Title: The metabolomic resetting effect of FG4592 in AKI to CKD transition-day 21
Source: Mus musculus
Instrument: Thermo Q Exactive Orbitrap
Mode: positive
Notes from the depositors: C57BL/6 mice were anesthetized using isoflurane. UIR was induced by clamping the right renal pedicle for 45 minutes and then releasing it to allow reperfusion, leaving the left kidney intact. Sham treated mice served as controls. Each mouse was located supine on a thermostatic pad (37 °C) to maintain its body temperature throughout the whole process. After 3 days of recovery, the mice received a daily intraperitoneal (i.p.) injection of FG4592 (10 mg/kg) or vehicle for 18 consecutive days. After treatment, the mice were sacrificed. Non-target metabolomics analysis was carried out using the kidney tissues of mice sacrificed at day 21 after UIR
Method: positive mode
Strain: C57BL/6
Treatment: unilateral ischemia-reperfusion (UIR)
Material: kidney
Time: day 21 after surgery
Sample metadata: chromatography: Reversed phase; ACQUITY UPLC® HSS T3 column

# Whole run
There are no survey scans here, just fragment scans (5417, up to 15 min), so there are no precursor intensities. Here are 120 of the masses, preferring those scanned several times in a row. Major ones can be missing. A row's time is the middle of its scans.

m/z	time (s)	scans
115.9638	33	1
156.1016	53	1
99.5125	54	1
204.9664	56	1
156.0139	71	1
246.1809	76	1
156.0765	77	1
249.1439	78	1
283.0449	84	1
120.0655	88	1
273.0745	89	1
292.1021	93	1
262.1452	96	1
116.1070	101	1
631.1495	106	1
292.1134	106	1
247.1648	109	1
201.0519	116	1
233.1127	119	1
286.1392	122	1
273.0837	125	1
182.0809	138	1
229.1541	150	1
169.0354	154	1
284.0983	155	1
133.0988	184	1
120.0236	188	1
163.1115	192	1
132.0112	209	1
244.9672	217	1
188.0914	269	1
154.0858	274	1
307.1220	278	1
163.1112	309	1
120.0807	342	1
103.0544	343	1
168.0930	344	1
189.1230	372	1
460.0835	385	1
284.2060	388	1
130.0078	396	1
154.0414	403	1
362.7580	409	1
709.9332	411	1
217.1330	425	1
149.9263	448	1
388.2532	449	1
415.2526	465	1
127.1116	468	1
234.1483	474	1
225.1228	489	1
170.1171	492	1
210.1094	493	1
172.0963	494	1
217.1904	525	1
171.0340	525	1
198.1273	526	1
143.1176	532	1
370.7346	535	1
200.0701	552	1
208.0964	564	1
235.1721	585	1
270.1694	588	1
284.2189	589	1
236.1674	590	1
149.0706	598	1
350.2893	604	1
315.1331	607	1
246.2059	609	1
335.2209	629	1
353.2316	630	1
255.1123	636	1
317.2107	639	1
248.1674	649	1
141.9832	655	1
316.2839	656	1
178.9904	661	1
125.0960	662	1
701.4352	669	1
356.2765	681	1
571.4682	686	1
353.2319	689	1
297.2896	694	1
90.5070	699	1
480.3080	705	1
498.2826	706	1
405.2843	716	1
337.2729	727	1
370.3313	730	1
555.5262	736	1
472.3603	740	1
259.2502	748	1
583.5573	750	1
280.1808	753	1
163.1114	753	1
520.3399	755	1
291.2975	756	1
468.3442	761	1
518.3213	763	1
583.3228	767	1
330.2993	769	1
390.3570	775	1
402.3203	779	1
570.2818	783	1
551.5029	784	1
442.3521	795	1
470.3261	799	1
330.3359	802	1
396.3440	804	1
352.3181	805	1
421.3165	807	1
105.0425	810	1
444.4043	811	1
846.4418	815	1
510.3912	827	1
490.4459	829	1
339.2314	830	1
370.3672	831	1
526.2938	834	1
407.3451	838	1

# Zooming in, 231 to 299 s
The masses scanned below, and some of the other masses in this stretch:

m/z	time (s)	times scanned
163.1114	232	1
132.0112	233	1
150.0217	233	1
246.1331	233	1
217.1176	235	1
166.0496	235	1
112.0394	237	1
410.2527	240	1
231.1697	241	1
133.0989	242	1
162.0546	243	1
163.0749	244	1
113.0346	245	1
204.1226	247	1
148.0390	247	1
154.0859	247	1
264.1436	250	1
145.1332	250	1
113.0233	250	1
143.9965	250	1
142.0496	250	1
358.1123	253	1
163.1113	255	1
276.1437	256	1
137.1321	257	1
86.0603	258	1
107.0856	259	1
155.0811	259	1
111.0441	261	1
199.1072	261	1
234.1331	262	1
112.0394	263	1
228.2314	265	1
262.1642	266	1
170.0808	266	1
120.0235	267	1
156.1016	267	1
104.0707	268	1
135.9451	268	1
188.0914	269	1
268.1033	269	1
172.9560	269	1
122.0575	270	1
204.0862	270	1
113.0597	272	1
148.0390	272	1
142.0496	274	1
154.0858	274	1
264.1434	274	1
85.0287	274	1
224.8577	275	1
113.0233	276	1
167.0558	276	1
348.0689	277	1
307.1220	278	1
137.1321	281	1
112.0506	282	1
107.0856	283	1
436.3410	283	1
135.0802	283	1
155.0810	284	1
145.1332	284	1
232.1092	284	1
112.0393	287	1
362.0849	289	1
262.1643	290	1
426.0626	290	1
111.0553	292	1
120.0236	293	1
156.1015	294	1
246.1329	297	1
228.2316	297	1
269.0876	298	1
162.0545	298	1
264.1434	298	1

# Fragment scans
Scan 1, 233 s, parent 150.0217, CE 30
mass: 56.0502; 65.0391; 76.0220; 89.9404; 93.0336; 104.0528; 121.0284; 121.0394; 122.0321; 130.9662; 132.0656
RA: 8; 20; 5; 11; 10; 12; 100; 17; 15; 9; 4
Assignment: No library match. No confident formula. Fragments with one fitting formula: 56.0502 C3H6N+. The spectrum may be mixed.

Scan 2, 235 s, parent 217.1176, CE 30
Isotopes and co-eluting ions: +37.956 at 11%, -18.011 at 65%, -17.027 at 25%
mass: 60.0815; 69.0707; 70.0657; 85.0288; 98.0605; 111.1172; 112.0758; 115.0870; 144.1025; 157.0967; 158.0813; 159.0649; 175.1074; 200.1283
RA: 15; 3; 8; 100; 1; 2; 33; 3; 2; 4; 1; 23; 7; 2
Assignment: Likely 2,5-Bis(acetylamino)pentanoic acid, CC(=O)NCCCC(NC(C)=O)C(=O)O (C9H16N2O4, [M+H]+). (p = 0.72). Likely class: Carboxylic acids and derivatives.
Ranked candidates for C9H16N2O4 [M+H]+:
2,5-Bis(acetylamino)pentanoic acid, CC(=O)NCCCC(NC(C)=O)C(=O)O, p=0.72
not listed, p=0.28
Assigned peaks:
60.0815 C3H10N+
70.0657 C4H8N+
85.0288 C4H5O2+
112.0758 C6H10NO+
157.0967 C7H13N2O2+ (loss of C2H4O2)
159.0649 C7H11O4+ (loss of C2H6N2)
175.1074 C7H15N2O3+ (loss of C2H2O)

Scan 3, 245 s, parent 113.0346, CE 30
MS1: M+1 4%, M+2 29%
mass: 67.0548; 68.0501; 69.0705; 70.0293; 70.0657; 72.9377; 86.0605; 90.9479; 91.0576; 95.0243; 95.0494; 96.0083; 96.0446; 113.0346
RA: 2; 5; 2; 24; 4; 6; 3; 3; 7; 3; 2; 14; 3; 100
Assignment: Ion C4H5N2O2+, likely [M+H]+ of C4H4N2O2; structure open. (p = 0.95).
Ranked candidates for C4H4N2O2 [M+H]+:
Uracil, O=c1cc[nH]c(=O)[nH]1, p=0.34
not listed, p=0.66
Assigned peaks:
70.0293 C3H4NO+ (loss of HNCO)
95.0243 C4H3N2O+ (loss of H2O)
96.0083 C4H2NO2+ (loss of NH3)
113.0346 C4H5N2O2+ (precursor)

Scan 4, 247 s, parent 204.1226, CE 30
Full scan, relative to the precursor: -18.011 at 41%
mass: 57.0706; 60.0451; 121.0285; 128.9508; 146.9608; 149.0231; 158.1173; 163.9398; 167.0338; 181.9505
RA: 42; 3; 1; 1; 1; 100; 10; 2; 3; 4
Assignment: The ion is C9H18NO4+. Some main peaks are unassigned, so the spectrum may be mixed.

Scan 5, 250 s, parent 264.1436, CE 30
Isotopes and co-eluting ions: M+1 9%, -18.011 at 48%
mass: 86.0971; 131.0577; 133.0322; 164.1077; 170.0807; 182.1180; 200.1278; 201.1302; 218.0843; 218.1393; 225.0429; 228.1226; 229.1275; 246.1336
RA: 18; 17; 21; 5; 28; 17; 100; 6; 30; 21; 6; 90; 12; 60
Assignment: Ion C11H22NO6+, likely [M+H]+ of C11H21NO6; structure open. (p = 0.96). Likely class: Carboxylic acids and derivatives.
Ranked candidates for C11H21NO6 [M+H]+:
CC(C)CC(NCC(=O)C(O)C(O)CO)C(=O)O, p=0.18
not listed, p=0.82
Assigned peaks:
86.0971 C5H12N+
164.1077 C10H14NO+
170.0807 C8H12NO3+
182.1180 C10H16NO2+
200.1278 C10H18NO3+ (loss of CH2O2 + H2O)
218.1393 C10H20NO4+ (loss of CH2O2)
228.1226 C11H18NO4+ (loss of 2 H2O)
246.1336 C11H20NO5+ (loss of H2O)

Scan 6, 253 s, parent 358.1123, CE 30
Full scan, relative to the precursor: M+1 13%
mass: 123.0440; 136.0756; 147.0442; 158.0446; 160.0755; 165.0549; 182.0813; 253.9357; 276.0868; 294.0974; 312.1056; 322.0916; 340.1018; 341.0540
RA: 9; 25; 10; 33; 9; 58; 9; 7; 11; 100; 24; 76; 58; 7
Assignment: The ion is C15H20NO9+. (p = 1.00). Likely class: Carboxylic acids and derivatives.
Assigned peaks:
123.0440 C7H7O2+
136.0756 C8H10NO+
147.0442 C9H7O2+
158.0446 C6H8NO4+
160.0755 C10H10NO+
165.0549 C9H9O3+
182.0813 C9H12NO3+
276.0868 C14H14NO5+
294.0974 C14H16NO6+ (loss of CH2O2 + H2O)
322.0916 C15H16NO7+ (loss of 2 H2O)

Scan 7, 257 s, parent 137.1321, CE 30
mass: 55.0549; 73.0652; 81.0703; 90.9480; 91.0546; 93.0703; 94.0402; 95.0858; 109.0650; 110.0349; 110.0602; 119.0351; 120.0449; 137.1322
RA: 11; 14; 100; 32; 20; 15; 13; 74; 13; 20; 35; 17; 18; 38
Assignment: The ion is C10H17+. (p = 1.00).
Assigned peaks:
55.0549 C4H7+ (loss of C6H10)
81.0703 C6H9+ (loss of C4H8)
93.0703 C7H9+ (loss of C3H8)
95.0858 C7H11+ (loss of C3H6)
137.1322 C10H17+ (precursor)

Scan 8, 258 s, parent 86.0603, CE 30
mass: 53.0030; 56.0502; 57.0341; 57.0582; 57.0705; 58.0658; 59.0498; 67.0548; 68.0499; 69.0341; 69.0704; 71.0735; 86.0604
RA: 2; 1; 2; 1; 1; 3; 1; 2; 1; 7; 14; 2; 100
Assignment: Ion C4H8NO+, likely [M+H]+ of C4H7NO; structure open. The spectrum may be mixed.

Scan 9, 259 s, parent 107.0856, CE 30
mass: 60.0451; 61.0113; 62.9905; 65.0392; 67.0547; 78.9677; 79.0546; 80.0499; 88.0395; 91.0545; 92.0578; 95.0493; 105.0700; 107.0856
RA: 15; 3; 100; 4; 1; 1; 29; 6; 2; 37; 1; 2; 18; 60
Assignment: The ion is C8H11+. The spectrum may be mixed.

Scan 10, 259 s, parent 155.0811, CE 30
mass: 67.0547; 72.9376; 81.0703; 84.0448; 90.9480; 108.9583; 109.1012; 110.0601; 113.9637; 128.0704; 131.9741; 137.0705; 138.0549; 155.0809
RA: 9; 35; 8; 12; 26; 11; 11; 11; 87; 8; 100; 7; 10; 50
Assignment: Ion formula probably C7H11N2O2+. This ion alone may not settle the call. Some main peaks are unassigned, so the spectrum may be mixed. The spectrum may be mixed.

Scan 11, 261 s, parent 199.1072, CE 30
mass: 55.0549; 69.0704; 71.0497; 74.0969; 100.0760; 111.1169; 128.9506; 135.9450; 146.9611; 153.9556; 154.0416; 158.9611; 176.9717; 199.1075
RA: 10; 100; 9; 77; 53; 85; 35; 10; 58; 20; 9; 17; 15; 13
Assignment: The ion is C9H15N2O3+. (p = 0.90).
Assigned peaks:
55.0549 C4H7+
69.0704 C5H9+
71.0497 C4H7O+
74.0969 C4H12N+
100.0760 C5H10NO+ (loss of C4H5NO2)
111.1169 C8H15+ (loss of CN2O3)
199.1075 C9H15N2O3+ (precursor)

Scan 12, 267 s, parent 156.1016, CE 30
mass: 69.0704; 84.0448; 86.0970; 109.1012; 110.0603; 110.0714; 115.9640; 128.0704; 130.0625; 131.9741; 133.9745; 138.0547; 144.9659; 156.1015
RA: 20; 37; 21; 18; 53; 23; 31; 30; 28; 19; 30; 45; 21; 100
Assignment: The ion is C8H14NO2+. (p = 0.97).
Assigned peaks:
69.0704 C5H9+ (loss of C3H5NO2)
84.0448 C4H6NO+ (loss of C4H8O)
86.0970 C5H12N+ (loss of C3H2O2)
110.0603 C6H8NO+ (loss of C2H6O)
128.0704 C6H10NO2+ (loss of C2H4)
156.1015 C8H14NO2+ (precursor)

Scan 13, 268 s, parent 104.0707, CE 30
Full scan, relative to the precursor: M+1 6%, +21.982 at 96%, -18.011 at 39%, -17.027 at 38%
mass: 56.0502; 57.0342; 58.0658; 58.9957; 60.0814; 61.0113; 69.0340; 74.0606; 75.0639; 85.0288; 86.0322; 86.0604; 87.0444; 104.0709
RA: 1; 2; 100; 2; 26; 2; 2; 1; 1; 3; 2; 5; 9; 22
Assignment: The ion is C4H10NO2+. (p = 1.00).
Assigned peaks:
58.0658 C3H8N+ (loss of CH2O2)
60.0814 C3H10N+ (loss of CO2)
86.0604 C4H8NO+ (loss of H2O)
87.0444 C4H7O2+ (loss of NH3)
104.0709 C4H10NO2+ (precursor)

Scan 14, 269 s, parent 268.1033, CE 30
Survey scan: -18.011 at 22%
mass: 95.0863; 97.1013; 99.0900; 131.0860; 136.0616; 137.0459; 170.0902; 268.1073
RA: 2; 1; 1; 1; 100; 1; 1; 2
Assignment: The ion is C10H14N5O4+. (p = 0.99).
Assigned peaks:
136.0616 C5H6N5+
268.1073 C10H14N5O4+ (precursor)

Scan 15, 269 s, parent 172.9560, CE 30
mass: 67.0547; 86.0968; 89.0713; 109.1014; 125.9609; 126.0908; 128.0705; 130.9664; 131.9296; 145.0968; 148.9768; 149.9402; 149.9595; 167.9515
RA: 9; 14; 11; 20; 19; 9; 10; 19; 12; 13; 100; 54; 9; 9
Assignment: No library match. No confident formula. The spectrum may be mixed.

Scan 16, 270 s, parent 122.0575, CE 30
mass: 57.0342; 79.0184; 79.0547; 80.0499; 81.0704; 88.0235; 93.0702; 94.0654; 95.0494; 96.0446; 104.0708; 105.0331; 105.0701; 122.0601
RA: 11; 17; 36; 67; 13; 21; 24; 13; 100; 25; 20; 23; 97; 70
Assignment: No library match. No confident formula. Fragments with one fitting formula: 80.0499 C5H6N+, 57.0342 C3H5O+. The spectrum may be mixed.

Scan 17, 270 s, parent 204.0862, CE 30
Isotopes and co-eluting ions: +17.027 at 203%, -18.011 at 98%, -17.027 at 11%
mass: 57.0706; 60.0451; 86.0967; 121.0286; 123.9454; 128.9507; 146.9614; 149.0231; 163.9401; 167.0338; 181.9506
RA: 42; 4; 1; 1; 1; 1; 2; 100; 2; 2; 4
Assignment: Ion formula probably C8H14NO5+. This ion alone may not settle the call. Some main peaks are unassigned, so the spectrum may be mixed.

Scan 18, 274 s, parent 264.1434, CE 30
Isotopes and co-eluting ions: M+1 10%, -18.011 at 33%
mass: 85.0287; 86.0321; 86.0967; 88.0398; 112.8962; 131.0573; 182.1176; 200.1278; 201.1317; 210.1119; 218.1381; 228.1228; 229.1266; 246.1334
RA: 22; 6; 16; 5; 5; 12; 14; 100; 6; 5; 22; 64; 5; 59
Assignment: Ion C11H22NO6+, likely [M+H]+ of C11H21NO6; structure open. (p = 0.97). Likely class: Carboxylic acids and derivatives.
Ranked candidates for C11H21NO6 [M+H]+:
CC(C)CC(NCC(=O)C(O)C(O)CO)C(=O)O, p=0.19
CC(C)CC(NCC1(O)OCC(O)C1O)C(=O)O (in silico), p=0.06
not listed, p=0.75
Assigned peaks:
85.0287 C4H5O2+
86.0967 C5H12N+
88.0398 C3H6NO2+
182.1176 C10H16NO2+
200.1278 C10H18NO3+ (loss of CH2O2 + H2O)
210.1119 C11H16NO3+ (loss of 3 H2O)
218.1381 C10H20NO4+ (loss of CH2O2)
228.1228 C11H18NO4+ (loss of 2 H2O)
246.1334 C11H20NO5+ (loss of H2O)

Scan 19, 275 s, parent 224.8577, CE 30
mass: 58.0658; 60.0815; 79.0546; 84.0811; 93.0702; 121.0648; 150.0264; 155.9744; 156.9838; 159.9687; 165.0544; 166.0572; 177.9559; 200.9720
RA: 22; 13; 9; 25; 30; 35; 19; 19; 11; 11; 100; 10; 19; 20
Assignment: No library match. No confident formula. The spectrum may be mixed.

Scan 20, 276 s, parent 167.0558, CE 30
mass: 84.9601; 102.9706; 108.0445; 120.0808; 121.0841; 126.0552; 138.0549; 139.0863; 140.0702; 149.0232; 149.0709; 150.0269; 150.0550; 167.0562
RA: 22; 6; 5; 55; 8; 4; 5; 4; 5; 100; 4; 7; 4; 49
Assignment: Ion C6H7N4O2+, likely [M+H]+ of C6H6N4O2; structure open. (p = 0.75) The spectrum may be mixed.
Ranked candidates for C6H6N4O2 [M+H]+:
9-Methylxanthine, Cn1cnc2c(=O)[nH]c(=O)[nH]c21, p=0.05
3-Methylxanthine, Cn1c(=O)[nH]c(=O)c2[nH]cnc21, p=0.05
7-methylxanthine, Cn1cnc2nc(O)nc(O)c21, p=0.04
not listed, p=0.86

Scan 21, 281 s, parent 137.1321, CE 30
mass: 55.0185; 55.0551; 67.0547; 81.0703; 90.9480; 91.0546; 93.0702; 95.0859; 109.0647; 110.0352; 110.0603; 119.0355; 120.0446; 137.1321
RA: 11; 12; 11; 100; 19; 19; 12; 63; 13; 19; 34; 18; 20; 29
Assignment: The ion is C10H17+. (p = 1.00).
Assigned peaks:
55.0551 C4H7+ (loss of C6H10)
67.0547 C5H7+ (loss of C5H10)
81.0703 C6H9+ (loss of C4H8)
93.0702 C7H9+ (loss of C3H8)
95.0859 C7H11+ (loss of C3H6)
137.1321 C10H17+ (precursor)

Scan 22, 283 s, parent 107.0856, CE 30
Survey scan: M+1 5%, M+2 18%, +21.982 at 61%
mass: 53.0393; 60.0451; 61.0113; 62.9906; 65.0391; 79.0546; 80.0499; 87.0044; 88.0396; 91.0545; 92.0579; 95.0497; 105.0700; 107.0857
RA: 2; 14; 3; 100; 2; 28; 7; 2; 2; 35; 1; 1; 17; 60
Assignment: The ion is C8H11+.

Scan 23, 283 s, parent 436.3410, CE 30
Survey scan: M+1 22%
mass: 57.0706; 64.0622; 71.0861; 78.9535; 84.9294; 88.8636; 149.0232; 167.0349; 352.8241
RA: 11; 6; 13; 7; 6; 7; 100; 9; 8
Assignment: Ion C26H46NO4+, likely [M+NH4]+ of C26H42O4; structure open. (p = 0.90). Likely class: Benzene and substituted derivatives.
Ranked candidates for C26H42O4 [M+NH4]+:
Dinonyl phthalate, CCCCCCCCCOC(=O)c1ccccc1C(=O)OCCCCCCCCC, p=0.11
Octyl decyl phthalate, CCCCCCCCCCOC(=O)c1ccccc1C(=O)OCCCCCCCC, p=0.05
1-O-heptyl 2-O-undecyl benzene-1,2-dicarboxylate, CCCCCCCCCCCOC(=O)c1ccccc1C(=O)OCCCCCCC, p=0.04
bis(2-ethylheptyl) benzene-1,2-dicarboxylate, CCCCCC(CC)COC(=O)c1ccccc1C(=O)OCC(CC)CCCCC, p=0.03
not listed, p=0.77
Assigned peaks:
57.0706 C4H9+
71.0861 C5H11+
149.0232 C8H5O3+
167.0349 C8H7O4+

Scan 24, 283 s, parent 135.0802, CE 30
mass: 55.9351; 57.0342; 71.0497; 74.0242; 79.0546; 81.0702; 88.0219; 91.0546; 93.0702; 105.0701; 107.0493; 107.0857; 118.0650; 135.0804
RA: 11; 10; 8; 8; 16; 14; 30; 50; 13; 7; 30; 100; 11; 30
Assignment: The ion is C9H11O+. (p = 1.00).
Assigned peaks:
57.0342 C3H5O+ (loss of C6H6)
71.0497 C4H7O+ (loss of C5H4)
79.0546 C6H7+ (loss of C3H4O)
81.0702 C6H9+ (loss of C3H2O)
91.0546 C7H7+ (loss of C2H4O)
93.0702 C7H9+ (loss of C2H2O)
105.0701 C8H9+ (loss of CH2O)
107.0493 C7H7O+ (loss of C2H4)
107.0857 C8H11+ (loss of CO)
135.0804 C9H11O+ (precursor)

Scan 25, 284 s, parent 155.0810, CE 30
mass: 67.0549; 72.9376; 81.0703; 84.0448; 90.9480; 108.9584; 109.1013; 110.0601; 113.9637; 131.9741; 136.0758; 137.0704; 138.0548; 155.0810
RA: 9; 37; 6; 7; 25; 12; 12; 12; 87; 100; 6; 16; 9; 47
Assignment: Ion formula probably C7H11N2O2+. This ion alone may not settle the call. Some main peaks are unassigned, so the spectrum may be mixed. The spectrum may be mixed.

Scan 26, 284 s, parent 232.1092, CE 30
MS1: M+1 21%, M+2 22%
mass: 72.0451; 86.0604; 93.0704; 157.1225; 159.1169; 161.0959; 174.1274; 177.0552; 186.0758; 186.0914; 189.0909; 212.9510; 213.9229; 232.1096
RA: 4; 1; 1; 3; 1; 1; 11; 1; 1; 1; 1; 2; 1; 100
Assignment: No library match. No confident formula. Fragments with one fitting formula: 159.1169 C12H15+, 157.1225 C9H17O2+, 93.0704 C7H9+, 86.0604 C4H8NO+, 72.0451 C3H6NO+.

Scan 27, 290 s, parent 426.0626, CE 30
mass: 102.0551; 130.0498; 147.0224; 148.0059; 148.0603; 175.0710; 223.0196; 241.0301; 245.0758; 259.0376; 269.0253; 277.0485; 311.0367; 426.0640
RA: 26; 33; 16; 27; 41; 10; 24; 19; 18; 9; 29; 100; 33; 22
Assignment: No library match. No confident formula. Fragments with one fitting formula: 130.0498 C5H8NO3+, 102.0551 C4H8NO2+.

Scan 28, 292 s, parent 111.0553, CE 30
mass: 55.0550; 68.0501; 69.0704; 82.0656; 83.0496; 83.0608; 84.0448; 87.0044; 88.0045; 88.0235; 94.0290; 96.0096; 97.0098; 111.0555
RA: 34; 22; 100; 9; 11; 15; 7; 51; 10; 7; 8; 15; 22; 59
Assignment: Ion formula probably C5H7N2O+. The call may need more than this one scan. The spectrum may be mixed.

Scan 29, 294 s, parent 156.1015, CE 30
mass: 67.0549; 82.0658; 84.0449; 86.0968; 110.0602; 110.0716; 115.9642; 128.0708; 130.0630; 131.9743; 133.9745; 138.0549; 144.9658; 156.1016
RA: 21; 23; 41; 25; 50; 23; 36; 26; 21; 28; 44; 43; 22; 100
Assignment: The ion is C8H14NO2+. The spectrum may be mixed.

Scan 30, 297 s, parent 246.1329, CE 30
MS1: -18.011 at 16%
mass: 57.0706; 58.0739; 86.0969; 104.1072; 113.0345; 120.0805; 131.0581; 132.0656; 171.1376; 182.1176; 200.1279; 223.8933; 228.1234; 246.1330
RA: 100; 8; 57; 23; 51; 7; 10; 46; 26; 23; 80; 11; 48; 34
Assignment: The ion is C11H20NO5+. (p = 1.00). Likely class: Carboxylic acids and derivatives.
Assigned peaks:
57.0706 C4H9+
86.0969 C5H12N+
104.1072 C5H14NO+
120.0805 C8H10N+
132.0656 C5H10NO3+
171.1376 C10H19O2+ (loss of CHNO3)
182.1176 C10H16NO2+ (loss of CH2O2 + H2O)
200.1279 C10H18NO3+ (loss of CH2O2)
228.1234 C11H18NO4+ (loss of H2O)
246.1330 C11H20NO5+ (precursor)

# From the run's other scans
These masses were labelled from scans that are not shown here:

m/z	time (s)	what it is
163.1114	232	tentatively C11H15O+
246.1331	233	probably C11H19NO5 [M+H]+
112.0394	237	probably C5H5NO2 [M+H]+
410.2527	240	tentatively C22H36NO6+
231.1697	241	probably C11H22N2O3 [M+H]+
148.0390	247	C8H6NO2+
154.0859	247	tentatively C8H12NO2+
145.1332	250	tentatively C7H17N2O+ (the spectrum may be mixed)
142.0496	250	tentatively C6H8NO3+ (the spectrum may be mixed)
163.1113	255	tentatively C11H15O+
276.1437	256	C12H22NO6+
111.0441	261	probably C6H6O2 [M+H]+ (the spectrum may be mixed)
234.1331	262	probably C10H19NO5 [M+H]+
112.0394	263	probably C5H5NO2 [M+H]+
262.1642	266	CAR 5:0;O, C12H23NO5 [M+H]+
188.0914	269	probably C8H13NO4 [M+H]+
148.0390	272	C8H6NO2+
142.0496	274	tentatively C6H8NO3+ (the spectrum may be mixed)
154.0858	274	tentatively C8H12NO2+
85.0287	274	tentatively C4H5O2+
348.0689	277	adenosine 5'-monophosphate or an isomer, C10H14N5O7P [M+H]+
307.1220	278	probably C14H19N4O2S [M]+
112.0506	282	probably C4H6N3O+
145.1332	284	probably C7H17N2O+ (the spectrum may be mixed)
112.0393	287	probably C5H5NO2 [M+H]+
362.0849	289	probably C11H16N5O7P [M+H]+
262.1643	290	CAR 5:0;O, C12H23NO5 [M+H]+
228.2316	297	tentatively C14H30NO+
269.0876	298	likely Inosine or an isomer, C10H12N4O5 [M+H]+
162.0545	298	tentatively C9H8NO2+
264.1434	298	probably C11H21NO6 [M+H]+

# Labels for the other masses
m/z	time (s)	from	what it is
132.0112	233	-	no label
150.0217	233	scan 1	no label
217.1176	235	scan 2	likely 2,5-Bis(acetylamino)pentanoic acid, C9H16N2O4 [M+H]+
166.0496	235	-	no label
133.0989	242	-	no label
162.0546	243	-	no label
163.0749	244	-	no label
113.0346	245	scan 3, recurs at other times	probably C4H4N2O2 [M+H]+ (perhaps background, or a peak's tail)
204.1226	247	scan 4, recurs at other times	probably C9H18NO4+ (the spectrum may be mixed) (perhaps background, or a peak's tail)
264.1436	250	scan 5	probably C11H21NO6 [M+H]+
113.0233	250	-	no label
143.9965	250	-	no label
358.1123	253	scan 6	C15H20NO9+
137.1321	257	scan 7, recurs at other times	C10H17+ (perhaps background, or a peak's tail)
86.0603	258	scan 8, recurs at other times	probably C4H7NO [M+H]+ (the spectrum may be mixed) (perhaps background, or a peak's tail)
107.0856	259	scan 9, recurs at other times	probably C8H11+ (the spectrum may be mixed) (perhaps background, or a peak's tail)
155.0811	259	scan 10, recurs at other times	tentatively C7H11N2O2+ (the spectrum may be mixed) (perhaps background, or a peak's tail)
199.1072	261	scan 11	C9H15N2O3+
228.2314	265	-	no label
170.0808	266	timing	probably [M+H-H2O]+ of the molecule that gives 188.0914 (C8H13NO4)
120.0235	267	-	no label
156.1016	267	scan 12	C8H14NO2+
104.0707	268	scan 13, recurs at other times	C4H10NO2+ (perhaps background, or a peak's tail)
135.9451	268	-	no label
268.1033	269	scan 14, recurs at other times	C10H14N5O4+ (perhaps background, or a peak's tail)
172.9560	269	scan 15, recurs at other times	no label (perhaps background, or a peak's tail)
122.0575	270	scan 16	no label
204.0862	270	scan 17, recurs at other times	tentatively C8H14NO5+ (the spectrum may be mixed) (perhaps background, or a peak's tail)
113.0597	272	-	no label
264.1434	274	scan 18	probably C11H21NO6 [M+H]+
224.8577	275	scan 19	no label
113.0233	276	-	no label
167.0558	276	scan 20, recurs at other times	probably C6H6N4O2 [M+H]+ (the spectrum may be mixed) (perhaps background, or a peak's tail)
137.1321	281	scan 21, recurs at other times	C10H17+ (perhaps background, or a peak's tail)
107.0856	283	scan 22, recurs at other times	probably C8H11+ (perhaps background, or a peak's tail)
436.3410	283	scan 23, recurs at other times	probably C26H42O4 [M+NH4]+ (perhaps background, or a peak's tail)
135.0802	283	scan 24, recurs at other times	C9H11O+ (perhaps background, or a peak's tail)
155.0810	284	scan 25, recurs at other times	tentatively C7H11N2O2+ (the spectrum may be mixed) (perhaps background, or a peak's tail)
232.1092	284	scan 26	no label
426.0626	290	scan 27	no label
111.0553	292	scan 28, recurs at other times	tentatively C5H7N2O+ (the spectrum may be mixed) (perhaps background, or a peak's tail)
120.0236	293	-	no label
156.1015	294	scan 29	probably C8H14NO2+ (the spectrum may be mixed)
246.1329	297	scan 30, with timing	probably [M+H-H2O]+ of the molecule that gives 264.1434 (C11H21NO6)

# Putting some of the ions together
- At 269 s, 2 masses probably come from one molecule, C8H13NO4: 188.0914 [M+H]+ and 170.0808 [M+H-H2O]+.
- At 298 s, 2 masses probably come from one molecule, C11H21NO6: 264.1434 [M+H]+ and 246.1329 [M+H-H2O]+.